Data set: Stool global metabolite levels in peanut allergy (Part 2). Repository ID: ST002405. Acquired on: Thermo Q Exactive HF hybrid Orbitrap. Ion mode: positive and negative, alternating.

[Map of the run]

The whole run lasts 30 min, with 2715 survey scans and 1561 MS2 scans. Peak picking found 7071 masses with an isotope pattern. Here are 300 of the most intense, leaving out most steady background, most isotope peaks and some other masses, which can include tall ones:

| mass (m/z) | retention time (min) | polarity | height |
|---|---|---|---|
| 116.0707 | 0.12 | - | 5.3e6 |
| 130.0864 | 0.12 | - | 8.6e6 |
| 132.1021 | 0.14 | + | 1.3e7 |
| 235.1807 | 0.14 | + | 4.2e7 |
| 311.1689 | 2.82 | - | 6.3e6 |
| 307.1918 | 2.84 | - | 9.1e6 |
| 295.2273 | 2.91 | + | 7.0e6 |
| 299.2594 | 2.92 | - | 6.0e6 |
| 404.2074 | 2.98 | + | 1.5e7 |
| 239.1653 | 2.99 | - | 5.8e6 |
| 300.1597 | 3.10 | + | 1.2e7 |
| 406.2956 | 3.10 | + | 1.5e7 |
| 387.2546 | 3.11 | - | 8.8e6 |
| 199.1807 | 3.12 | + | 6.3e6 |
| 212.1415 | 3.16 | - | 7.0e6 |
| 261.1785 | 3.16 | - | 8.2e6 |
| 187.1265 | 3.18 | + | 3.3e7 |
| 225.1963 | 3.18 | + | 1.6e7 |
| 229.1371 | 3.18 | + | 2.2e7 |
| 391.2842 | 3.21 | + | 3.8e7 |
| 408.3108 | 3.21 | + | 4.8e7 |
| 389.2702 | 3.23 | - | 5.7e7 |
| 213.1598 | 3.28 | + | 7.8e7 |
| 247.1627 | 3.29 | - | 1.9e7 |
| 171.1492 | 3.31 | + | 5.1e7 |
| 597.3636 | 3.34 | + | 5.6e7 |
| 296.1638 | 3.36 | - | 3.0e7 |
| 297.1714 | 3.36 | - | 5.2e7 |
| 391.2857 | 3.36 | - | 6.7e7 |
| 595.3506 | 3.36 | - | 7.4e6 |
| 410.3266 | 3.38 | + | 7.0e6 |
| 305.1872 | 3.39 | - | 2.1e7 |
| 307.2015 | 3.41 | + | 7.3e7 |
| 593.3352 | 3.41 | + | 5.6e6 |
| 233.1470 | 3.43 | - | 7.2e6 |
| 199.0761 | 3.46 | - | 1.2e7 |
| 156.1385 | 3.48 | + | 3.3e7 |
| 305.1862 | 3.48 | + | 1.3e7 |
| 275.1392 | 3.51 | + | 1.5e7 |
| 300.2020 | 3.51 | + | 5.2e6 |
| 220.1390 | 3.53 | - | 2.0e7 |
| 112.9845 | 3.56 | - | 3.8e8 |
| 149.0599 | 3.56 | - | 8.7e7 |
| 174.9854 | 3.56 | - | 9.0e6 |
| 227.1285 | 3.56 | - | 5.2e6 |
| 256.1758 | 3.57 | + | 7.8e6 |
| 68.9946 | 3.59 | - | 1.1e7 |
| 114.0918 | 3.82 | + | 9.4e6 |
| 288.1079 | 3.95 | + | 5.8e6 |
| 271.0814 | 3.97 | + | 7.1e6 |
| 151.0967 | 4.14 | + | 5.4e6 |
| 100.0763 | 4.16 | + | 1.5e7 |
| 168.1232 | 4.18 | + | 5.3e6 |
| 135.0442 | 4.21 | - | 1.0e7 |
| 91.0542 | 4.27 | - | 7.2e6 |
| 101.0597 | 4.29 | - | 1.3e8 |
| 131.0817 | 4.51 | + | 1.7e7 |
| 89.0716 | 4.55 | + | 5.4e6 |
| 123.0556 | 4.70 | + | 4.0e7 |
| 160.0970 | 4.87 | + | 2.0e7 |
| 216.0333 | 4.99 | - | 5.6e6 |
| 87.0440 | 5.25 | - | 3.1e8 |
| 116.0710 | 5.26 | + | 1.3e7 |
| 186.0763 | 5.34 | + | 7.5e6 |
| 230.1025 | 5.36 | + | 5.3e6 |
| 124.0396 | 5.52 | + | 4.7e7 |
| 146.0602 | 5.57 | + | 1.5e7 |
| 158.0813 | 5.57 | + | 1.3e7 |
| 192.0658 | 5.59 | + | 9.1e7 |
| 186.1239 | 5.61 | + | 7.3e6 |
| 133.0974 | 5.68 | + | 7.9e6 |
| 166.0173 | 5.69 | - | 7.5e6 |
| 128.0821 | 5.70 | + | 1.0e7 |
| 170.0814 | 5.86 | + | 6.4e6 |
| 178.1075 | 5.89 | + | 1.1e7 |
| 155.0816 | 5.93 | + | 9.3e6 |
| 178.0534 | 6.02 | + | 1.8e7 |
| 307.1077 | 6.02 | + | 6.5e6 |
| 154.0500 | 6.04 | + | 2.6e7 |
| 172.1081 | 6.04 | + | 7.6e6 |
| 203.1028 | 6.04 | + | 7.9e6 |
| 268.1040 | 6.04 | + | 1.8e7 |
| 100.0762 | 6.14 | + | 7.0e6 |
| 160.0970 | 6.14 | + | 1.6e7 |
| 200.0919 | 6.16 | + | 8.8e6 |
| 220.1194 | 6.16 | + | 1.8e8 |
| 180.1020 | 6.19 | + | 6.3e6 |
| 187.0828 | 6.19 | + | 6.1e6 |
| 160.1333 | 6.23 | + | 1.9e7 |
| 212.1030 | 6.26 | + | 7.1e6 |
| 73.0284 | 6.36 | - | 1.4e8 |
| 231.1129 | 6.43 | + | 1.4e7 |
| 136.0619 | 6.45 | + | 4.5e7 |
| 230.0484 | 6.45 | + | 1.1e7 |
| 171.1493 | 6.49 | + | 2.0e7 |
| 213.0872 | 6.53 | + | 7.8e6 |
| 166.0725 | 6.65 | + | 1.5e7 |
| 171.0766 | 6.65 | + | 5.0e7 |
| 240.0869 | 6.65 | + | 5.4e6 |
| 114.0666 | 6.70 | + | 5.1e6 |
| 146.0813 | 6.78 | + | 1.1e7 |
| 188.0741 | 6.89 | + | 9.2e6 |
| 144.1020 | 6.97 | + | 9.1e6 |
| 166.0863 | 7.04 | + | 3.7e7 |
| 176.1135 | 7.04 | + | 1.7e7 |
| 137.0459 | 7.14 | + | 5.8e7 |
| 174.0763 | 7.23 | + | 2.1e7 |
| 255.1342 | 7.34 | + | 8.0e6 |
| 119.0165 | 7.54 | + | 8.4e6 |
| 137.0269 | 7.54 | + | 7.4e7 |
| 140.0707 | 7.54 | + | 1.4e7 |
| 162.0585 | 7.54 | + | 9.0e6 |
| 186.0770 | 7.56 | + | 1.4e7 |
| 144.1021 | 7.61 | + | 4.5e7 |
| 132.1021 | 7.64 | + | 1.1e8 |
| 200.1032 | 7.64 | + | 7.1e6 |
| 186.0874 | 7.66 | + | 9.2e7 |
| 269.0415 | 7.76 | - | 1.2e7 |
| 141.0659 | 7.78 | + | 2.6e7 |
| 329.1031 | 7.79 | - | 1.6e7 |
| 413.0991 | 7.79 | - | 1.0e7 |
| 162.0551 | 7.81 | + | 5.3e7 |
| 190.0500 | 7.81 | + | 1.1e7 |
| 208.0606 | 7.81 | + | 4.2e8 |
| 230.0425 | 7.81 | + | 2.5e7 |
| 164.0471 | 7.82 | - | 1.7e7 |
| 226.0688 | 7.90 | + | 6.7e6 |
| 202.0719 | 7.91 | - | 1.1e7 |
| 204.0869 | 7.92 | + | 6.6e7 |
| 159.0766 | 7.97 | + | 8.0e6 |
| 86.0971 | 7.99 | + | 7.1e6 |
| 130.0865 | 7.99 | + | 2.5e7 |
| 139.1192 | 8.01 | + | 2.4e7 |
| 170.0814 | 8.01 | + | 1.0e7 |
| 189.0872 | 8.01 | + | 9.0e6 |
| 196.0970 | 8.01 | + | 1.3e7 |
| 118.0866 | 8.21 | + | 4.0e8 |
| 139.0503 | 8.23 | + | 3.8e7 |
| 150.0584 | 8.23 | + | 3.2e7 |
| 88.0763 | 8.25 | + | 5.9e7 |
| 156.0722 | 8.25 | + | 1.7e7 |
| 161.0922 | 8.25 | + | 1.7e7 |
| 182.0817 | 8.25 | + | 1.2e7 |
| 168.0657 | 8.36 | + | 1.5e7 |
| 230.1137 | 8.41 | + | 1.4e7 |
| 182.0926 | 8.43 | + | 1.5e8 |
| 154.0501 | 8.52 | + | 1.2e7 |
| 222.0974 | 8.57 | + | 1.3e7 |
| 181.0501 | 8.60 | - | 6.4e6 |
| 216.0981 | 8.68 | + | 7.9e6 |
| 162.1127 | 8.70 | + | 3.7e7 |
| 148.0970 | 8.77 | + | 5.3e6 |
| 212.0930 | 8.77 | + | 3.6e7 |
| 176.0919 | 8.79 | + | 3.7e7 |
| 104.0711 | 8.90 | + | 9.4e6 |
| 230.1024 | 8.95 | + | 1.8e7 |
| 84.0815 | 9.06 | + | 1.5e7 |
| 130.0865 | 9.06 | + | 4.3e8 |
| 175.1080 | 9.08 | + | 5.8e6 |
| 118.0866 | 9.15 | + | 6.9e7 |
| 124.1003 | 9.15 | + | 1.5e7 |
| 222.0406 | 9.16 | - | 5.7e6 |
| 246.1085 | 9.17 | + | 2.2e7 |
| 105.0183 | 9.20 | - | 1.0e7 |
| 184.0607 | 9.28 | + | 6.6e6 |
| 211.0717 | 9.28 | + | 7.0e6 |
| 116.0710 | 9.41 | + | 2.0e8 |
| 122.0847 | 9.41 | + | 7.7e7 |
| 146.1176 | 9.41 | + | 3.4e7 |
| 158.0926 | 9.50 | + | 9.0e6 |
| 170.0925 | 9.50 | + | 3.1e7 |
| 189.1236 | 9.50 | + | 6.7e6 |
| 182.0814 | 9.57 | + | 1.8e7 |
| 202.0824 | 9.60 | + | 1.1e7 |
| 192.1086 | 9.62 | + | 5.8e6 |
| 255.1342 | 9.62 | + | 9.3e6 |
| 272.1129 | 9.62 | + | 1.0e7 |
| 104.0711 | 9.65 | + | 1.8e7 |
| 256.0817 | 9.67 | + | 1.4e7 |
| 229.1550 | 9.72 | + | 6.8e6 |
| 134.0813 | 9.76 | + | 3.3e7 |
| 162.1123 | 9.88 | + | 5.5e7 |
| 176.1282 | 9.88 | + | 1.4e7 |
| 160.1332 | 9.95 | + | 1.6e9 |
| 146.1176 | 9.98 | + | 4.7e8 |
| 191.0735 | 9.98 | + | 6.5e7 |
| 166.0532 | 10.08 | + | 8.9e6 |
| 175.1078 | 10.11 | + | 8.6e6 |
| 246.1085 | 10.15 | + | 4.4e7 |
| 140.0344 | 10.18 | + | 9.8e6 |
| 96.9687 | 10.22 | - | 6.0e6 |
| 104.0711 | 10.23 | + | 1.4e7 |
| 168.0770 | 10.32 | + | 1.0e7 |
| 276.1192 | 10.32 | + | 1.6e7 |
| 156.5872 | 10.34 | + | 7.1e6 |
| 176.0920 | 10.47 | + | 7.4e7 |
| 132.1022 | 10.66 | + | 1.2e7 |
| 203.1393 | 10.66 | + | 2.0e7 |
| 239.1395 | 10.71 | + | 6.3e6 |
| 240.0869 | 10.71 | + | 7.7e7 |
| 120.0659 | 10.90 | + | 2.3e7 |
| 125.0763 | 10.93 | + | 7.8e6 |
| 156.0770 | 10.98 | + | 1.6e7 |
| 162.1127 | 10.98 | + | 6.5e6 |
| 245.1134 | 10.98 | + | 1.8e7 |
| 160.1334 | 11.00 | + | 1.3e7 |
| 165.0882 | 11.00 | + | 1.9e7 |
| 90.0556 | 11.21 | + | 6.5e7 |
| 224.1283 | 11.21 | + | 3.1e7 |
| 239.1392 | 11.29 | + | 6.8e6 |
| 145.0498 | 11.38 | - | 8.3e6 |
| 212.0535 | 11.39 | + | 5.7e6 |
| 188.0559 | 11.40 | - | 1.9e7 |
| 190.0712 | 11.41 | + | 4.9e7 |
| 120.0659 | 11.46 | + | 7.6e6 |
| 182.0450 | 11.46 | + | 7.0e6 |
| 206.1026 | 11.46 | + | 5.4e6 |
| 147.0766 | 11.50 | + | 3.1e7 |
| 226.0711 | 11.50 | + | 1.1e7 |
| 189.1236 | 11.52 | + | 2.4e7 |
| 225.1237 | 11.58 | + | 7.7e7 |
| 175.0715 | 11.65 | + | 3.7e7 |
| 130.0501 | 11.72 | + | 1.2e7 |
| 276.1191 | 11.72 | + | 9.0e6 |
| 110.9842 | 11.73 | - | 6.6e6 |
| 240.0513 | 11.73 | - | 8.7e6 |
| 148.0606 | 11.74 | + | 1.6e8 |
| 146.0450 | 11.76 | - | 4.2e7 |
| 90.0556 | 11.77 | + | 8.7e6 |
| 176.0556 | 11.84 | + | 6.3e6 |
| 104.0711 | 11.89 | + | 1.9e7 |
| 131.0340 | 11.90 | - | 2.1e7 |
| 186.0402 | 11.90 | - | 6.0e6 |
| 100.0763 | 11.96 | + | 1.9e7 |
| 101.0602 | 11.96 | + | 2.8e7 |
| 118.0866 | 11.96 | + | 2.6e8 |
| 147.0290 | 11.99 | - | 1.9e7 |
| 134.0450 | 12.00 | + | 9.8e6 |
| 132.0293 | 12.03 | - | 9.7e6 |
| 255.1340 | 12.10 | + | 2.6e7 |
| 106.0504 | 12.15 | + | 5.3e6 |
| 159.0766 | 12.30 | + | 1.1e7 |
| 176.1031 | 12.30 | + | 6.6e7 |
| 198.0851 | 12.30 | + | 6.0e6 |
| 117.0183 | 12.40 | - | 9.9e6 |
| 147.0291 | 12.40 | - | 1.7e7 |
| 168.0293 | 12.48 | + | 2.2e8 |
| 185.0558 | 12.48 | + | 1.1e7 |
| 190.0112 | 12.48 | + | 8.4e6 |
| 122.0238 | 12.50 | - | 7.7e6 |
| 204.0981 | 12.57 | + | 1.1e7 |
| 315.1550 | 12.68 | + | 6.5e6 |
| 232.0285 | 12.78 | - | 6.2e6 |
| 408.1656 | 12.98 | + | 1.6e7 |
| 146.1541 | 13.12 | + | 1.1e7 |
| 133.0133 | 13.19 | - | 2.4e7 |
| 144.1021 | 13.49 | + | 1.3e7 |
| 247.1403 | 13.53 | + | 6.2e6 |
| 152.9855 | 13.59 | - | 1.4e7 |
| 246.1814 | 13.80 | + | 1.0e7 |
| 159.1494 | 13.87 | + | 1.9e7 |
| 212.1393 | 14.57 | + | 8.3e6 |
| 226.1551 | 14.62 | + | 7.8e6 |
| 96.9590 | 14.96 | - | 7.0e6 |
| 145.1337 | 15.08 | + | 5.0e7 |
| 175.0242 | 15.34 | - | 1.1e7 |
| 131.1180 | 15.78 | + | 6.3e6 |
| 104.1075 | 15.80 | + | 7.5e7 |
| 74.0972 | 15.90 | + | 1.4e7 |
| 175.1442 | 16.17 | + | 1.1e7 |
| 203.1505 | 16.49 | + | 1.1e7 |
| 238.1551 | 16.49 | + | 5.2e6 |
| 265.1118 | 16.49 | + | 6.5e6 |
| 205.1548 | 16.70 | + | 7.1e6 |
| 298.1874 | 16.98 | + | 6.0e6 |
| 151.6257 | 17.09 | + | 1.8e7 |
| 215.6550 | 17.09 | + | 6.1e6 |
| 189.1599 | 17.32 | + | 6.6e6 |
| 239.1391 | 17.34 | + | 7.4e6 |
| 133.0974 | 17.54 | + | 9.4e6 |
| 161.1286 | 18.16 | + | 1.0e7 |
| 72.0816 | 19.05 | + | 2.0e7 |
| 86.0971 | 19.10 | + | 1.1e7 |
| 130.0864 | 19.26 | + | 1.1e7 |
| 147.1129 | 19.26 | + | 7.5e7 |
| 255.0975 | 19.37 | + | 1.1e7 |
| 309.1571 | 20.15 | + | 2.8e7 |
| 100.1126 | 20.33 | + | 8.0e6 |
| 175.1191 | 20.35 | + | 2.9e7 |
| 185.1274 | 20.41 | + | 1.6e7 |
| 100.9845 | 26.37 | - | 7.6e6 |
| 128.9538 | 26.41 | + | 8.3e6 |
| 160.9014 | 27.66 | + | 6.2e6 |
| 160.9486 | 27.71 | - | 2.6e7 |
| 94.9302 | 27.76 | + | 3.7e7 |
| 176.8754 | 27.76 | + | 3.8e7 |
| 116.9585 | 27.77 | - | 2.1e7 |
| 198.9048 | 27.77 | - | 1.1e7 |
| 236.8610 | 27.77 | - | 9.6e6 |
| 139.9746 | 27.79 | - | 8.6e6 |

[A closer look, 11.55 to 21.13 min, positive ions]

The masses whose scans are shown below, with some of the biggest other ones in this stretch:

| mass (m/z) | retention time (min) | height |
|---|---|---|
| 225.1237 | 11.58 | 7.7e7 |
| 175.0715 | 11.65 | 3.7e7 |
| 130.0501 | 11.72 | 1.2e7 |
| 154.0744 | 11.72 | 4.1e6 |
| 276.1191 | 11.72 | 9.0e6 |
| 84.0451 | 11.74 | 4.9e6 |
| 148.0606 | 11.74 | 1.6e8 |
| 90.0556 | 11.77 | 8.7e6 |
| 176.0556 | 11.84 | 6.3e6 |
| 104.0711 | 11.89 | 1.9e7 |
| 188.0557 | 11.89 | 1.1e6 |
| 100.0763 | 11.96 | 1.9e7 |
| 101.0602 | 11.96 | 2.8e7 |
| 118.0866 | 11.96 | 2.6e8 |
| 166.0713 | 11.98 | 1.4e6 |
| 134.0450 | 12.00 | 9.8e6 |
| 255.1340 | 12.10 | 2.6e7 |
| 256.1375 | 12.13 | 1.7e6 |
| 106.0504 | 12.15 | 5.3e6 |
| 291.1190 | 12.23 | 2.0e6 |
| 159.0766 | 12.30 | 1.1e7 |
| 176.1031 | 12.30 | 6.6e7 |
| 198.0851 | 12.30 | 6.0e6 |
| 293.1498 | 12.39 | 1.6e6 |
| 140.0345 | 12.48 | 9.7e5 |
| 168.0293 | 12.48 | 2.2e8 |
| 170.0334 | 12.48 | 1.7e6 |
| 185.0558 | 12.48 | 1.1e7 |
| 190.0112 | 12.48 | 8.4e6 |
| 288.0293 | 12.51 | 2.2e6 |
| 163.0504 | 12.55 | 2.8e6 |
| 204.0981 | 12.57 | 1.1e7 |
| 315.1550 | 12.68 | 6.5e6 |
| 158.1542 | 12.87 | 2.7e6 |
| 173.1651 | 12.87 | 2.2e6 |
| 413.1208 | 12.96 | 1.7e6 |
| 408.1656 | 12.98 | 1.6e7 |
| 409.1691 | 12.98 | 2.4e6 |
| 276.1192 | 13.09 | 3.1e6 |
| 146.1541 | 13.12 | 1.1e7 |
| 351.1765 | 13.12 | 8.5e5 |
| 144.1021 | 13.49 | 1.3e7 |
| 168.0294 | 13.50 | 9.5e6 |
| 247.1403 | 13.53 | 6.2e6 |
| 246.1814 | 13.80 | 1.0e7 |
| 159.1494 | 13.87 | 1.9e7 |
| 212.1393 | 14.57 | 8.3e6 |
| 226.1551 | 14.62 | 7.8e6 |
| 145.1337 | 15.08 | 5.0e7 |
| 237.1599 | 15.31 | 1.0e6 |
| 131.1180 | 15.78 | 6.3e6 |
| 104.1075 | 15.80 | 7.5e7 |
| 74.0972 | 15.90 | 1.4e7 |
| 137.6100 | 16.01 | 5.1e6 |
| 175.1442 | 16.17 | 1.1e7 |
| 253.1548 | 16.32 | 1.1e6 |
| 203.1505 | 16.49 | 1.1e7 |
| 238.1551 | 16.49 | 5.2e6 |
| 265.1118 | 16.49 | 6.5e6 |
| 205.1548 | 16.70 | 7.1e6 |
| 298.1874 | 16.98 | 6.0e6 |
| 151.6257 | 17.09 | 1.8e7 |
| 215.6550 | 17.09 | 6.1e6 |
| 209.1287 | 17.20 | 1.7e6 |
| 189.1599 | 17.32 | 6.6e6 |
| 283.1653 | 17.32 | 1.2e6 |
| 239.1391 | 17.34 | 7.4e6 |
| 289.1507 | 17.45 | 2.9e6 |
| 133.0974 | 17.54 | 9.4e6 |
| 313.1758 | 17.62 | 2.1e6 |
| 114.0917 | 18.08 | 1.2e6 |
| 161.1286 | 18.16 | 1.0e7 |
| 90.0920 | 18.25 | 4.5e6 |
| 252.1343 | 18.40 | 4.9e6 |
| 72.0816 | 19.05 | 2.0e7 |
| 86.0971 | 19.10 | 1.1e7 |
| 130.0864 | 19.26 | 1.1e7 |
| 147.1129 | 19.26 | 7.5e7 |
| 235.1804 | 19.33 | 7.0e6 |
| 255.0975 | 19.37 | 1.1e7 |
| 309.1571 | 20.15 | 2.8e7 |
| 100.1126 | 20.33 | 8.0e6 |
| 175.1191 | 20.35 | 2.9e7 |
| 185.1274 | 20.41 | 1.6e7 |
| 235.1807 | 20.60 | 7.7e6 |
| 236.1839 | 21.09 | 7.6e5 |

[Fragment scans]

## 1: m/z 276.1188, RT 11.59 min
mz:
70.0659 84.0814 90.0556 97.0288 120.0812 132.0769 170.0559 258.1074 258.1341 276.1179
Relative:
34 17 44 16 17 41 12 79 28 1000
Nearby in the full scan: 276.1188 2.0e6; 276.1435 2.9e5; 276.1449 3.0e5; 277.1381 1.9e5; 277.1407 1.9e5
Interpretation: Tentative composition C10H18N3O6+. (p = 0.59).
Peaks: 276.1179: C10H18N3O6+ precursor | 170.0559: C6H8N3O3+ | 132.0769: C4H10N3O2+ | 120.0812: C8H10N+ | 97.0288: C5H5O2+ | 90.0556: C3H8NO2+ | 84.0814: C5H10N+ | 70.0659: C4H8N+

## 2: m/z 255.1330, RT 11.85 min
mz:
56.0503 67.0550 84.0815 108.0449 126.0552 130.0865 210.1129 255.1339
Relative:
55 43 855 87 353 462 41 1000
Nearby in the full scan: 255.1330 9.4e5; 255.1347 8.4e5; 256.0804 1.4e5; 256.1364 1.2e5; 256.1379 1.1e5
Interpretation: Ion C12H19N2O4+, likely [M+H]+ of C12H18N2O4; structure open. (p = 0.73).
Chance of each structure: 0.12 NC(CCCC[n+]1cc(O)cc(CO)c1)C(=O)O as [M]+ | 0.10 Pyridosine, Cc1cc(=O)c(O)cn1CCCCC(N)C(=O)O as [M+H]+ | 0.04 Cc1c(O)c(=O)ccn1CCCCC(N)C(=O)O as [M+H]+ | 0.74 none of these
Peaks: 255.1339: C12H19N2O4+ precursor | 210.1129: C11H16NO3+ (loss of CH3NO) | 130.0865: C6H12NO2+ | 126.0552: C6H8NO2+ | 108.0449: C6H6NO+ | 84.0815: C5H10N+ | 67.0550: C5H7+ | 56.0503: C3H6N+

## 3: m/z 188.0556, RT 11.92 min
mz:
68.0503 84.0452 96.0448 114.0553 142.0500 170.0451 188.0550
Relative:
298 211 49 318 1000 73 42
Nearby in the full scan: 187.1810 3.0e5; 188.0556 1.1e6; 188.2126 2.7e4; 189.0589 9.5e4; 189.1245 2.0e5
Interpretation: Tentatively 1-(carboxymethyl)-5-oxopyrrolidine-2-carboxylic acid, O=C(O)CN1C(=O)CCC1C(=O)O (C7H9NO5, [M+H]+). (p = 0.51).
Chance of each structure for C7H9NO5 [M+H]+: 0.51 1-(carboxymethyl)-5-oxopyrrolidine-2-carboxylic acid, O=C(O)CN1C(=O)CCC1C(=O)O | 0.04 O=C(O)C(=O)C1CNC(C(=O)O)C1 (in silico) | 0.45 none of these
Peaks: 188.0550: C7H10NO5+ precursor | 170.0451: C7H8NO4+ (loss of H2O) | 142.0500: C6H8NO3+ (loss of CH2O2) | 114.0553: C5H8NO2+ (loss of C2H2O3) | 96.0448: C5H6NO+ (loss of C2H4O4) | 84.0452: C4H6NO+ | 68.0503: C4H6N+

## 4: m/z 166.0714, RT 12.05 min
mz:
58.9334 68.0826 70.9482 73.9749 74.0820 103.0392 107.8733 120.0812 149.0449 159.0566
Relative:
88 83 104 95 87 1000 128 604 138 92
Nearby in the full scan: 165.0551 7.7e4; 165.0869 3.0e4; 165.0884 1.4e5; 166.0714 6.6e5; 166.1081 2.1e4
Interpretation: Tentative composition C5H12NO5+. (p = 0.82).
Peaks: 149.0449: C5H9O5+ (loss of NH3) | 103.0392: C4H7O3+ (loss of CH5NO2)

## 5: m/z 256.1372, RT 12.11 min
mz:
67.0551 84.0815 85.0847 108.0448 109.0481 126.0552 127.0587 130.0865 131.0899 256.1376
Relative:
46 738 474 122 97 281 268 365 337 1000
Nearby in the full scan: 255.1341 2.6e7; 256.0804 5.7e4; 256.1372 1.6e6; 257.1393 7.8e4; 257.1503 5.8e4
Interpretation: The ion is C12H19N2O4+. (p = 0.98) Class: Carboxylic acids and derivatives. What was isolated is the M+1 isotope of that ion.

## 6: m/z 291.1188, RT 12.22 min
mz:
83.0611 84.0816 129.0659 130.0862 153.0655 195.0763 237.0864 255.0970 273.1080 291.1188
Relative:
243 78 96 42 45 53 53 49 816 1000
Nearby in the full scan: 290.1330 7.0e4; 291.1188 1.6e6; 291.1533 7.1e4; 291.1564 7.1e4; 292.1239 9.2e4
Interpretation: Ion C11H19N2O7+, likely [M+H]+ of C11H18N2O7; structure open. (p = 0.82).
Peaks: 291.1188: C11H19N2O7+ precursor | 273.1080: C11H17N2O6+ (loss of H2O) | 255.0970: C11H15N2O5+ (loss of 2 H2O) | 237.0864: C11H13N2O4+ (loss of 3 H2O) | 195.0763: C9H11N2O3+ | 153.0655: C7H9N2O2+ | 130.0862: C6H12NO2+ | 129.0659: C5H9N2O2+ | 84.0816: C5H10N+ | 83.0611: C4H7N2+

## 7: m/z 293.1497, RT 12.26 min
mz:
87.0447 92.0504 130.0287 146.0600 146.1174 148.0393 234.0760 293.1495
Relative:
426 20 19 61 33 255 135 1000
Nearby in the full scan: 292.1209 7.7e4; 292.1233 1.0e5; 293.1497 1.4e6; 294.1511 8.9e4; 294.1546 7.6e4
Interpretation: Ion C15H21N2O4+, likely [M]+ of C15H21N2O4; structure open. (p = 0.87).
Chance of each structure for C15H21N2O4 [M]+: 0.23 C[N+](C)(C)CCOC(=O)CC1(O)C(=O)Nc2ccccc21 (in silico) | 0.77 none of these
Peaks: 293.1495: C15H21N2O4+ precursor | 234.0760: C12H12NO4+ (loss of C3H9N) | 148.0393: C8H6NO2+ | 146.1174: C7H16NO2+ | 146.0600: C9H8NO+ | 92.0504: C6H6N+ | 87.0447: C4H7O2+

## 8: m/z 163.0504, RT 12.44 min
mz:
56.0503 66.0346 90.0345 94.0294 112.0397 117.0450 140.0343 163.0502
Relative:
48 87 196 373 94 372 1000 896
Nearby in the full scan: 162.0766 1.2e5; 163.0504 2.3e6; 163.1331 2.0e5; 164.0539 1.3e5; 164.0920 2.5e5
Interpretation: Ion C8H7N2O2+, likely [M+H]+ of C8H6N2O2; structure open.

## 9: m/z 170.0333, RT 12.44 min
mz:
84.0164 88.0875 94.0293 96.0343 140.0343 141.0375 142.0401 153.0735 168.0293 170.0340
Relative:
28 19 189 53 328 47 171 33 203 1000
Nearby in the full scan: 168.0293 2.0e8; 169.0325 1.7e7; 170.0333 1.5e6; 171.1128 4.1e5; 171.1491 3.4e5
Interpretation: Small ions: 140.0343 C6H6NO3+, 94.0293 C5H4NO+.

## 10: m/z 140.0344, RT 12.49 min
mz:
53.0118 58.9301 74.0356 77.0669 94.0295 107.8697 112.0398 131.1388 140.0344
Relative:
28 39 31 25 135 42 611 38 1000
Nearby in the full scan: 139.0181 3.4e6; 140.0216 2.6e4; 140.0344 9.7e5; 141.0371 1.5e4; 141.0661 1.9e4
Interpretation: Ion C6H6NO3+, likely [M+H]+ of C6H5NO3; structure open. (p = 0.94).
Chance of each structure for C6H5NO3 [M+H]+: 0.30 3-hydroxypicolinic acid, O=C(O)c1ncccc1O | 0.05 2-oxo-1H-pyridine-3-carboxylic acid, O=C(O)c1ccc[nH]c1=O | 0.03 5-Hydroxypicolinic acid, O=C(O)c1ccc(O)cn1 | 0.62 none of these
Peaks: 140.0344: C6H6NO3+ precursor | 112.0398: C5H6NO2+ (loss of CO) | 94.0295: C5H4NO+ (loss of CH2O2)

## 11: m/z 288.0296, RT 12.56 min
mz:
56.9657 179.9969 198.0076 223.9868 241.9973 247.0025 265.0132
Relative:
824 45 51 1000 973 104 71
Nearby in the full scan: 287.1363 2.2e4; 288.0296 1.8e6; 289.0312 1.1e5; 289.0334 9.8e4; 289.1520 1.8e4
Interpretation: Reads as calcium adduct ion (CaC11H10N3O4+). (p = 0.63)

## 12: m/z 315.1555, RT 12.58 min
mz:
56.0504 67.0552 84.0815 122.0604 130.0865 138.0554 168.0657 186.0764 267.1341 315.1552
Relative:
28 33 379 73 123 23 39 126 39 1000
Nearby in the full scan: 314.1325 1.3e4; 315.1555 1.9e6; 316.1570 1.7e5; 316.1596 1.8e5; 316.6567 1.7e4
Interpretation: The ion is C14H23N2O6+. (p = 0.98).
Peaks: 315.1552: C14H23N2O6+ precursor | 267.1341: C13H19N2O4+ (loss of CH4O2) | 186.0764: C8H12NO4+ | 168.0657: C8H10NO3+ | 138.0554: C7H8NO2+ | 130.0865: C6H12NO2+ | 122.0604: C7H8NO+ | 84.0815: C5H10N+ | 67.0552: C5H7+ | 56.0504: C3H6N+

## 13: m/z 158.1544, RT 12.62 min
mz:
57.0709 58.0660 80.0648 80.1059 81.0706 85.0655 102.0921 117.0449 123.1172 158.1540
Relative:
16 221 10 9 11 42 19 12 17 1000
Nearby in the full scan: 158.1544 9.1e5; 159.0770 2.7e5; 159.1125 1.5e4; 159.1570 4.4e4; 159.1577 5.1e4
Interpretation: [M+H]+ of C9H19NO, probably 2,2,6,6-Tetramethyl-4-piperidinol, CC1(C)CC(O)CC(C)(C)N1. (p = 0.75).
Chance of each structure for C9H19NO [M+H]+: 0.75 2,2,6,6-Tetramethyl-4-piperidinol, CC1(C)CC(O)CC(C)(C)N1 | 0.25 none of these
Peaks: 158.1540: C9H20NO+ precursor | 123.1172: C9H15+ (loss of H2O + NH3) | 102.0921: C5H12NO+ (loss of C4H8) | 85.0655: C5H9O+ (loss of C4H11N) | 81.0706: C6H9+ | 58.0660: C3H8N+ | 57.0709: C4H9+

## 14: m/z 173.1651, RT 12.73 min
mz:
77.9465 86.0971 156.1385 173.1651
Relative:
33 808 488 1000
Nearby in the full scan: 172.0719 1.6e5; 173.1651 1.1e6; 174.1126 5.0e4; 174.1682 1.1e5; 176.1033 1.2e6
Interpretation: Ion C9H21N2O+, likely [M+H]+ of C9H20N2O; structure open. (p = 0.98).
Chance of each structure for C9H20N2O [M+H]+: 0.11 N-(5-aminopentyl)butanamide, CCCC(=O)NCCCCCN (in silico) | 0.05 N-(5-aminopentyl)-2-methylpropanamide, CC(C)C(=O)NCCCCCN | 0.84 none of these
Peaks: 173.1651: C9H21N2O+ precursor | 156.1385: C9H18NO+ (loss of NH3) | 86.0971: C5H12N+ (loss of C4H9NO)

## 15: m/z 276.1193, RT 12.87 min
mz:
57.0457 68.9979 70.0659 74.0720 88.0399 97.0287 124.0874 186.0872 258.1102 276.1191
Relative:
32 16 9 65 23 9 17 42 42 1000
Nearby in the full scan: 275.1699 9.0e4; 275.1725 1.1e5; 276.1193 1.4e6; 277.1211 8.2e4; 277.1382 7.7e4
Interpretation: The ion is C10H18N3O6+. (p = 0.94).
Peaks: 276.1191: C10H18N3O6+ precursor | 258.1102: C10H16N3O5+ (loss of H2O) | 186.0872: C7H12N3O3+ (loss of C3H6O3) | 124.0874: C6H10N3+ | 97.0287: C5H5O2+ | 88.0399: C3H6NO2+ | 70.0659: C4H8N+ | 68.9979: C3HO2+ | 57.0457: C2H5N2+

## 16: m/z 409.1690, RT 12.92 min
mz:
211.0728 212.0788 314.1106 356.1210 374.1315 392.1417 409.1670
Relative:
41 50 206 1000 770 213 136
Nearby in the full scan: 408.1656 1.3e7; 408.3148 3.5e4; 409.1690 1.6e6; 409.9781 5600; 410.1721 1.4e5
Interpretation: Tentative composition C20H26NO8+. What was isolated is the M+1 isotope of that ion.

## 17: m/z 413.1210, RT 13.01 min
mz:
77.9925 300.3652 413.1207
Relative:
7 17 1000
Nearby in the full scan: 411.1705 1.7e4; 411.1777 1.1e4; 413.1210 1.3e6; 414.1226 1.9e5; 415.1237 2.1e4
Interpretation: Tentative composition C20H22NaO8+. This ion alone may not settle the call.

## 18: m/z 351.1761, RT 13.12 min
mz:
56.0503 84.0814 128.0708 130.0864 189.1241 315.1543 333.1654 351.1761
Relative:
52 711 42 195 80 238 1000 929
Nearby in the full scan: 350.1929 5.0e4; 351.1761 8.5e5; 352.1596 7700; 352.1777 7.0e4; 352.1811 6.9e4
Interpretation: Ion C14H27N2O8+, likely [M+H]+ of C14H26N2O8; structure open. (p = 0.90). Class: Carboxylic acids and derivatives.
Peaks: 351.1761: C14H27N2O8+ precursor | 333.1654: C14H25N2O7+ (loss of H2O) | 315.1543: C14H23N2O6+ (loss of 2 H2O) | 189.1241: C8H17N2O3+ | 130.0864: C6H12NO2+ | 128.0708: C6H10NO2+ | 84.0814: C5H10N+ | 56.0503: C3H6N+

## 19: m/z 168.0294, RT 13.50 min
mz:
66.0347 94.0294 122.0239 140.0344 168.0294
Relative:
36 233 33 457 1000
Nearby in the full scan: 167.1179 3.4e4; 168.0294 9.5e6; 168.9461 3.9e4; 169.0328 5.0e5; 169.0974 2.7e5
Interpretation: C7H5NO4, seen as [M+H]+. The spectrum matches 2,6-Pyridinedicarboxylic acid, O=C(O)c1cccc(C(=O)O)n1 (MSI level 2).
Peaks: 168.0294: C7H6NO4+ precursor | 140.0344: C6H6NO3+ (loss of CO) | 122.0239: C6H4NO2+ (loss of CH2O2) | 94.0294: C5H4NO+ (loss of C2H2O3) | 66.0347: C4H4N+

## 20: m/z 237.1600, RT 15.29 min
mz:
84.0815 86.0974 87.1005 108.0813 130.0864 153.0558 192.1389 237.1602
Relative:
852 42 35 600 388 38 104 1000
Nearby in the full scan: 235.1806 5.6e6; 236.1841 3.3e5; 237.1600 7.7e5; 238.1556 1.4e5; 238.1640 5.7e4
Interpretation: The ion is C13H21N2O2+. (p = 0.98).
Peaks: 237.1602: C13H21N2O2+ precursor | 192.1389: C12H18NO+ (loss of CH3NO) | 130.0864: C6H12NO2+ | 108.0813: C7H10N+ | 86.0974: C5H12N+ | 84.0815: C5H10N+

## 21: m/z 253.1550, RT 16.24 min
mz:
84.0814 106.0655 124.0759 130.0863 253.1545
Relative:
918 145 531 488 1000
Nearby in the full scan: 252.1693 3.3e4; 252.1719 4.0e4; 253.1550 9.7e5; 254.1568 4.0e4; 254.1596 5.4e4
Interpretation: Tentative composition C13H21N2O3+. (p = 0.73). Class: Carboxylic acids and derivatives.
Chance of each structure for C13H20N2O3 [M+H]+: 0.07 NC(CCCC[n+]1cccc(CCO)c1)C(=O)[O-] (in silico) | 0.03 Cc1cc(=O)cc(C)n1CCCCC(N)C(=O)O (in silico) | 0.90 none of these
Peaks: 253.1545: C13H21N2O3+ precursor | 130.0863: C6H12NO2+ | 124.0759: C7H10NO+ | 106.0655: C7H8N+ | 84.0814: C5H10N+

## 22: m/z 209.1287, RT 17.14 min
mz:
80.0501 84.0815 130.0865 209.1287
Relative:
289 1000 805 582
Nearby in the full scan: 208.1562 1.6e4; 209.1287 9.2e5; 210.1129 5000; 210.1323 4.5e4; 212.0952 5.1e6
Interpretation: Tentatively 2-amino-6-pyridin-1-ium-1-ylhexanoic acid, NC(CCCC[n+]1ccccc1)C(=O)O (C11H17N2O2, [M]+). (p = 0.53). Class: Carboxylic acids and derivatives.
Chance of each structure for C11H17N2O2 [M]+: 0.53 2-amino-6-pyridin-1-ium-1-ylhexanoic acid, NC(CCCC[n+]1ccccc1)C(=O)O | 0.47 none of these
Peaks: 209.1287: C11H17N2O2+ precursor | 130.0865: C6H12NO2+ (loss of C5H5N) | 84.0815: C5H10N+ | 80.0501: C5H6N+

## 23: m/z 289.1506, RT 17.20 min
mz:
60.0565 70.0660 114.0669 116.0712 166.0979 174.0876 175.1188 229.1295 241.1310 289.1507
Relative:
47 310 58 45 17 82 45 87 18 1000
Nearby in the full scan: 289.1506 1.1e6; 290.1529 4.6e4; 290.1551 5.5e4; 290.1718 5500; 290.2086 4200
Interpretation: Tentative composition C11H21N4O5+. (p = 0.60).
Chance of each structure for C11H20N4O5 [M+H]+: 0.45 NC(CCCN=C1NC(=O)C(CC(O)CO)N1)C(=O)O | 0.04 CC1(C(O)CO)NC(=NCCCC(N)C(=O)O)NC1=O | 0.51 none of these
Peaks: 289.1507: C11H21N4O5+ precursor | 241.1310: C10H17N4O3+ (loss of CH4O2) | 229.1295: C9H17N4O3+ (loss of C2H4O2) | 175.1188: C6H15N4O2+ | 174.0876: C6H12N3O3+ | 166.0979: C8H12N3O+ | 116.0712: C5H10NO2+ | 114.0669: C4H8N3O+ | 70.0660: C4H8N+

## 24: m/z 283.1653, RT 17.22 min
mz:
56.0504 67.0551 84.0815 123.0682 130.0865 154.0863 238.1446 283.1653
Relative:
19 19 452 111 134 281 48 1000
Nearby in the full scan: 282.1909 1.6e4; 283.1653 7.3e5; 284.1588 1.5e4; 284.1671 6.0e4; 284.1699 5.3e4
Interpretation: Ranked ion formulas (unconfirmed): C14H23N2O4+ 0.88. Top candidate: [M+H]+ of C14H22N2O4. If C14H23N2O4+: assigned product ions: 238.1446 C13H20NO3+, 154.0863 C8H12NO2+, 130.0865 C6H12NO2+, 84.0815 C5H10N+, 67.0551 C5H7+, 56.0504 C3H6N+. Neutral losses: CH3NO to 238.1446.

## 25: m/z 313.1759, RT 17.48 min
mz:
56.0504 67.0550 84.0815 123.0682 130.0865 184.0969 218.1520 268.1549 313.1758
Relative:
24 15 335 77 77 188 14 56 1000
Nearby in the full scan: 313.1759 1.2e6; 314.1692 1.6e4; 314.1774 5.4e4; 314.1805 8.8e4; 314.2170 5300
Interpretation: Tentative composition C15H25N2O5+. (p = 0.51).
Peaks: 313.1758: C15H25N2O5+ precursor | 268.1549: C14H22NO4+ (loss of CH3NO) | 184.0969: C9H14NO3+ | 130.0865: C6H12NO2+ | 123.0682: C7H9NO+• | 84.0815: C5H10N+ | 67.0550: C5H7+ | 56.0504: C3H6N+

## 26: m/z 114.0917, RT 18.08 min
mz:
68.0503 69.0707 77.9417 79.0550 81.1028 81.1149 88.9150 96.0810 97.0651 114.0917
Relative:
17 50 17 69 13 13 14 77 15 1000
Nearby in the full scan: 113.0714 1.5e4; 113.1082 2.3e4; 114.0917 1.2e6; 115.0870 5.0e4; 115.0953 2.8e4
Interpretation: Ion C6H12NO+, likely [M+H]+ of C6H11NO; structure open. (p = 0.85).
Chance of each structure for C6H11NO [M+H]+: 0.34 Caprolactam, OC1=NCCCCC1 | 0.66 none of these
Peaks: 114.0917: C6H12NO+ precursor | 97.0651: C6H9O+ (loss of NH3) | 96.0810: C6H10N+ (loss of H2O) | 79.0550: C6H7+ (loss of H2O + NH3) | 69.0707: C5H9+ (loss of CH3NO) | 68.0503: C4H6N+ (loss of C2H6O)

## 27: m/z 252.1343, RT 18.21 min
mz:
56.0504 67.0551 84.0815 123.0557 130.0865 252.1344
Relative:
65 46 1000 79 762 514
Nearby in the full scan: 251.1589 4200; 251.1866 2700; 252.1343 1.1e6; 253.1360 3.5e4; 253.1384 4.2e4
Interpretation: Ranked ion formulas (unconfirmed): C12H18N3O3+ 0.88. Top candidate: [M+H]+ of C12H17N3O3. If C12H18N3O3+: assigned product ions: 130.0865 C6H12NO2+, 123.0557 C6H7N2O+, 84.0815 C5H10N+, 67.0551 C5H7+, 56.0504 C3H6N+.

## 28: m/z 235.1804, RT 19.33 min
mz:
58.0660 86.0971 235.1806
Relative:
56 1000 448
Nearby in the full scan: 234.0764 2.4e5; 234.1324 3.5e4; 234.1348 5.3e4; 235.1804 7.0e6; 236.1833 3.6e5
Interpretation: Ion C14H23N2O+, likely [M+H]+ of C14H22N2O; structure open. (p = 0.99).
Peaks: 235.1806: C14H23N2O+ precursor | 86.0971: C5H12N+ | 58.0660: C3H8N+

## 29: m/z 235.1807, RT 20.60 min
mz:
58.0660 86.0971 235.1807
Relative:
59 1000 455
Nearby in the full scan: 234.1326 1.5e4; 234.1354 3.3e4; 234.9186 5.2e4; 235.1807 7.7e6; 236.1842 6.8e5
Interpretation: Ion C14H23N2O+, likely [M+H]+ of C14H22N2O; structure open. (p = 0.99).
Peaks: 235.1807: C14H23N2O+ precursor | 86.0971: C5H12N+ | 58.0660: C3H8N+

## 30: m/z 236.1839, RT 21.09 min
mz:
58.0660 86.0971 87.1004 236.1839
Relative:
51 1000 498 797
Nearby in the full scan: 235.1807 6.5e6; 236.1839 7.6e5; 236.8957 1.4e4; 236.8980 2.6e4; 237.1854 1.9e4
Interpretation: Ion C14H23N2O+, likely [M+H]+ of C14H22N2O; structure open. What was isolated is the M+1 isotope of that ion. (p = 0.92)

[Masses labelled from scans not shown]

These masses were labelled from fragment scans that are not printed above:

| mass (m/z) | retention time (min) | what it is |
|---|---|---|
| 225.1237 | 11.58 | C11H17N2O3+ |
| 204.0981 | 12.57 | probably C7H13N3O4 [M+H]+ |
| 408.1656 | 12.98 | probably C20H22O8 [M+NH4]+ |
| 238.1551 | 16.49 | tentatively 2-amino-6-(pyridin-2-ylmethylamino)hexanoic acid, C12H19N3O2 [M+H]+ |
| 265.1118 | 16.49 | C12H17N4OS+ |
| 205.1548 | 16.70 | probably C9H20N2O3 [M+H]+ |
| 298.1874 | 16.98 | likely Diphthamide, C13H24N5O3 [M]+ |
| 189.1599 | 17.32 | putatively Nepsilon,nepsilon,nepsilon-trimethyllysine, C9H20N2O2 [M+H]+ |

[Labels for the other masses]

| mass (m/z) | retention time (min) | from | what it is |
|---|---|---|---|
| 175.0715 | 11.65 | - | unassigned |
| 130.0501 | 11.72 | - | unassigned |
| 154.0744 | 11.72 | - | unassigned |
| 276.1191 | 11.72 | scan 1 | tentatively C10H18N3O6+ |
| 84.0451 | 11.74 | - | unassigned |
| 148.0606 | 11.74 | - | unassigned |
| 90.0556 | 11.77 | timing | probably an in-source fragment of the molecule that gives 276.1191 (tentatively C10H18N3O6+) |
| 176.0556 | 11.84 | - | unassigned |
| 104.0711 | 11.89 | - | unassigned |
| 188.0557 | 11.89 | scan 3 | tentatively 1-(carboxymethyl)-5-oxopyrrolidine-2-carboxylic acid, C7H9NO5 [M+H]+ |
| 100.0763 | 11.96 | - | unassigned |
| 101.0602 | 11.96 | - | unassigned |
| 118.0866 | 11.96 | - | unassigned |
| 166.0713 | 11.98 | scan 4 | tentatively C5H12NO5+ |
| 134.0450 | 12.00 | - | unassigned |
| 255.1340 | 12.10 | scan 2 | probably C12H18N2O4 [M+H]+ |
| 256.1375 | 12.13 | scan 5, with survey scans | probably an isotope peak of 255.1340 |
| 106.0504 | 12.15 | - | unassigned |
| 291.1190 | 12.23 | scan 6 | probably C11H18N2O7 [M+H]+ |
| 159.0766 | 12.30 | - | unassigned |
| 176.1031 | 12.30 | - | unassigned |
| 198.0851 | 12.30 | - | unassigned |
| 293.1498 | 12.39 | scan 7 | probably C15H21N2O4 [M]+ |
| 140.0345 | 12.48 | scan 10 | probably C6H5NO3 [M+H]+ |
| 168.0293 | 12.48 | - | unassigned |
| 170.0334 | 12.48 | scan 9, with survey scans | probably an isotope peak of 168.0293 |
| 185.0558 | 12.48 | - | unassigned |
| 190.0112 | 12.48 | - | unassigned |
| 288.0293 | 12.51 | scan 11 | probably a calcium adduct ion |
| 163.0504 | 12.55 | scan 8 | probably C8H6N2O2 [M+H]+ |
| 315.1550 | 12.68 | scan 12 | C14H23N2O6+ |
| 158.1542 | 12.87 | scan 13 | likely 2,2,6,6-Tetramethyl-4-piperidinol, C9H19NO [M+H]+, usually a lab contaminant |
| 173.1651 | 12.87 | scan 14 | probably C9H20N2O [M+H]+ |
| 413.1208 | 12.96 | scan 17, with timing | probably [M+Na]+ of the molecule that gives 408.1656 (C20H22O8) |
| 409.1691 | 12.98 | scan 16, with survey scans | probably an isotope peak of 408.1656 |
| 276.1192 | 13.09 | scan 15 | C10H18N3O6+ |
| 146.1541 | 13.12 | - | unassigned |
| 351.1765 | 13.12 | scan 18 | probably C14H26N2O8 [M+H]+ |
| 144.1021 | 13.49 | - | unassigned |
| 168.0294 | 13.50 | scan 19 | putatively 2,6-Pyridinedicarboxylic acid, C7H5NO4 [M+H]+ |
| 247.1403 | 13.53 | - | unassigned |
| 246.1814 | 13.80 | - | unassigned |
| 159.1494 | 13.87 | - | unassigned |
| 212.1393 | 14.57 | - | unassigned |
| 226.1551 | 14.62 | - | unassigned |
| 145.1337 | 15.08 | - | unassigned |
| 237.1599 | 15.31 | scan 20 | C13H21N2O2+ |
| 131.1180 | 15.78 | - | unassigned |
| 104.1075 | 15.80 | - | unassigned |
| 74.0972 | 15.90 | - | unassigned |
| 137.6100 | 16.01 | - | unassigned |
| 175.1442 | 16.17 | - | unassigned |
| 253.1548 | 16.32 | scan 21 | tentatively C13H21N2O3+ |
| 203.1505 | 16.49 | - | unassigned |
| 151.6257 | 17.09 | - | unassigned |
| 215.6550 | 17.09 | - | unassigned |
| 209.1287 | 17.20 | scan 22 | tentatively 2-amino-6-pyridin-1-ium-1-ylhexanoic acid, C11H17N2O2 [M]+ |
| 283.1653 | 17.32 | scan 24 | unassigned |
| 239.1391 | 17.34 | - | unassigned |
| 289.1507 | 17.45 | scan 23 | tentatively C11H21N4O5+ |
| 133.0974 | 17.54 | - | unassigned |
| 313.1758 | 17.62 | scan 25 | tentatively C15H25N2O5+ |
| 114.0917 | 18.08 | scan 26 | probably C6H11NO [M+H]+ |
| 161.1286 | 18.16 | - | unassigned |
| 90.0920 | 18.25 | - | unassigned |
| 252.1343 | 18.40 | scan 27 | unassigned |
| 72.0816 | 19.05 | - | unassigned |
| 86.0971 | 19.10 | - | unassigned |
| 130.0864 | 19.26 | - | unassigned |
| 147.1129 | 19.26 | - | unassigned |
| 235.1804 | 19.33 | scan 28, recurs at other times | probably C14H22N2O [M+H]+ (perhaps background, or a peak's tail) |
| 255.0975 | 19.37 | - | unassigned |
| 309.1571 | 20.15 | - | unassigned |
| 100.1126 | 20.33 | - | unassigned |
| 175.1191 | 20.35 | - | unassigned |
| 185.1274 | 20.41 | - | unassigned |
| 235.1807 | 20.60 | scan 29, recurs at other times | probably C14H22N2O [M+H]+ (perhaps background, or a peak's tail) |
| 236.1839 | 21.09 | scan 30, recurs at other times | perhaps an isotope peak of C14H23N2O+ (perhaps background, or a peak's tail) |

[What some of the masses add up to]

- At 12.98 min, 2 masses probably come from one molecule, C20H22O8: 408.1656 [M+NH4]+ and 413.1208 [M+Na]+.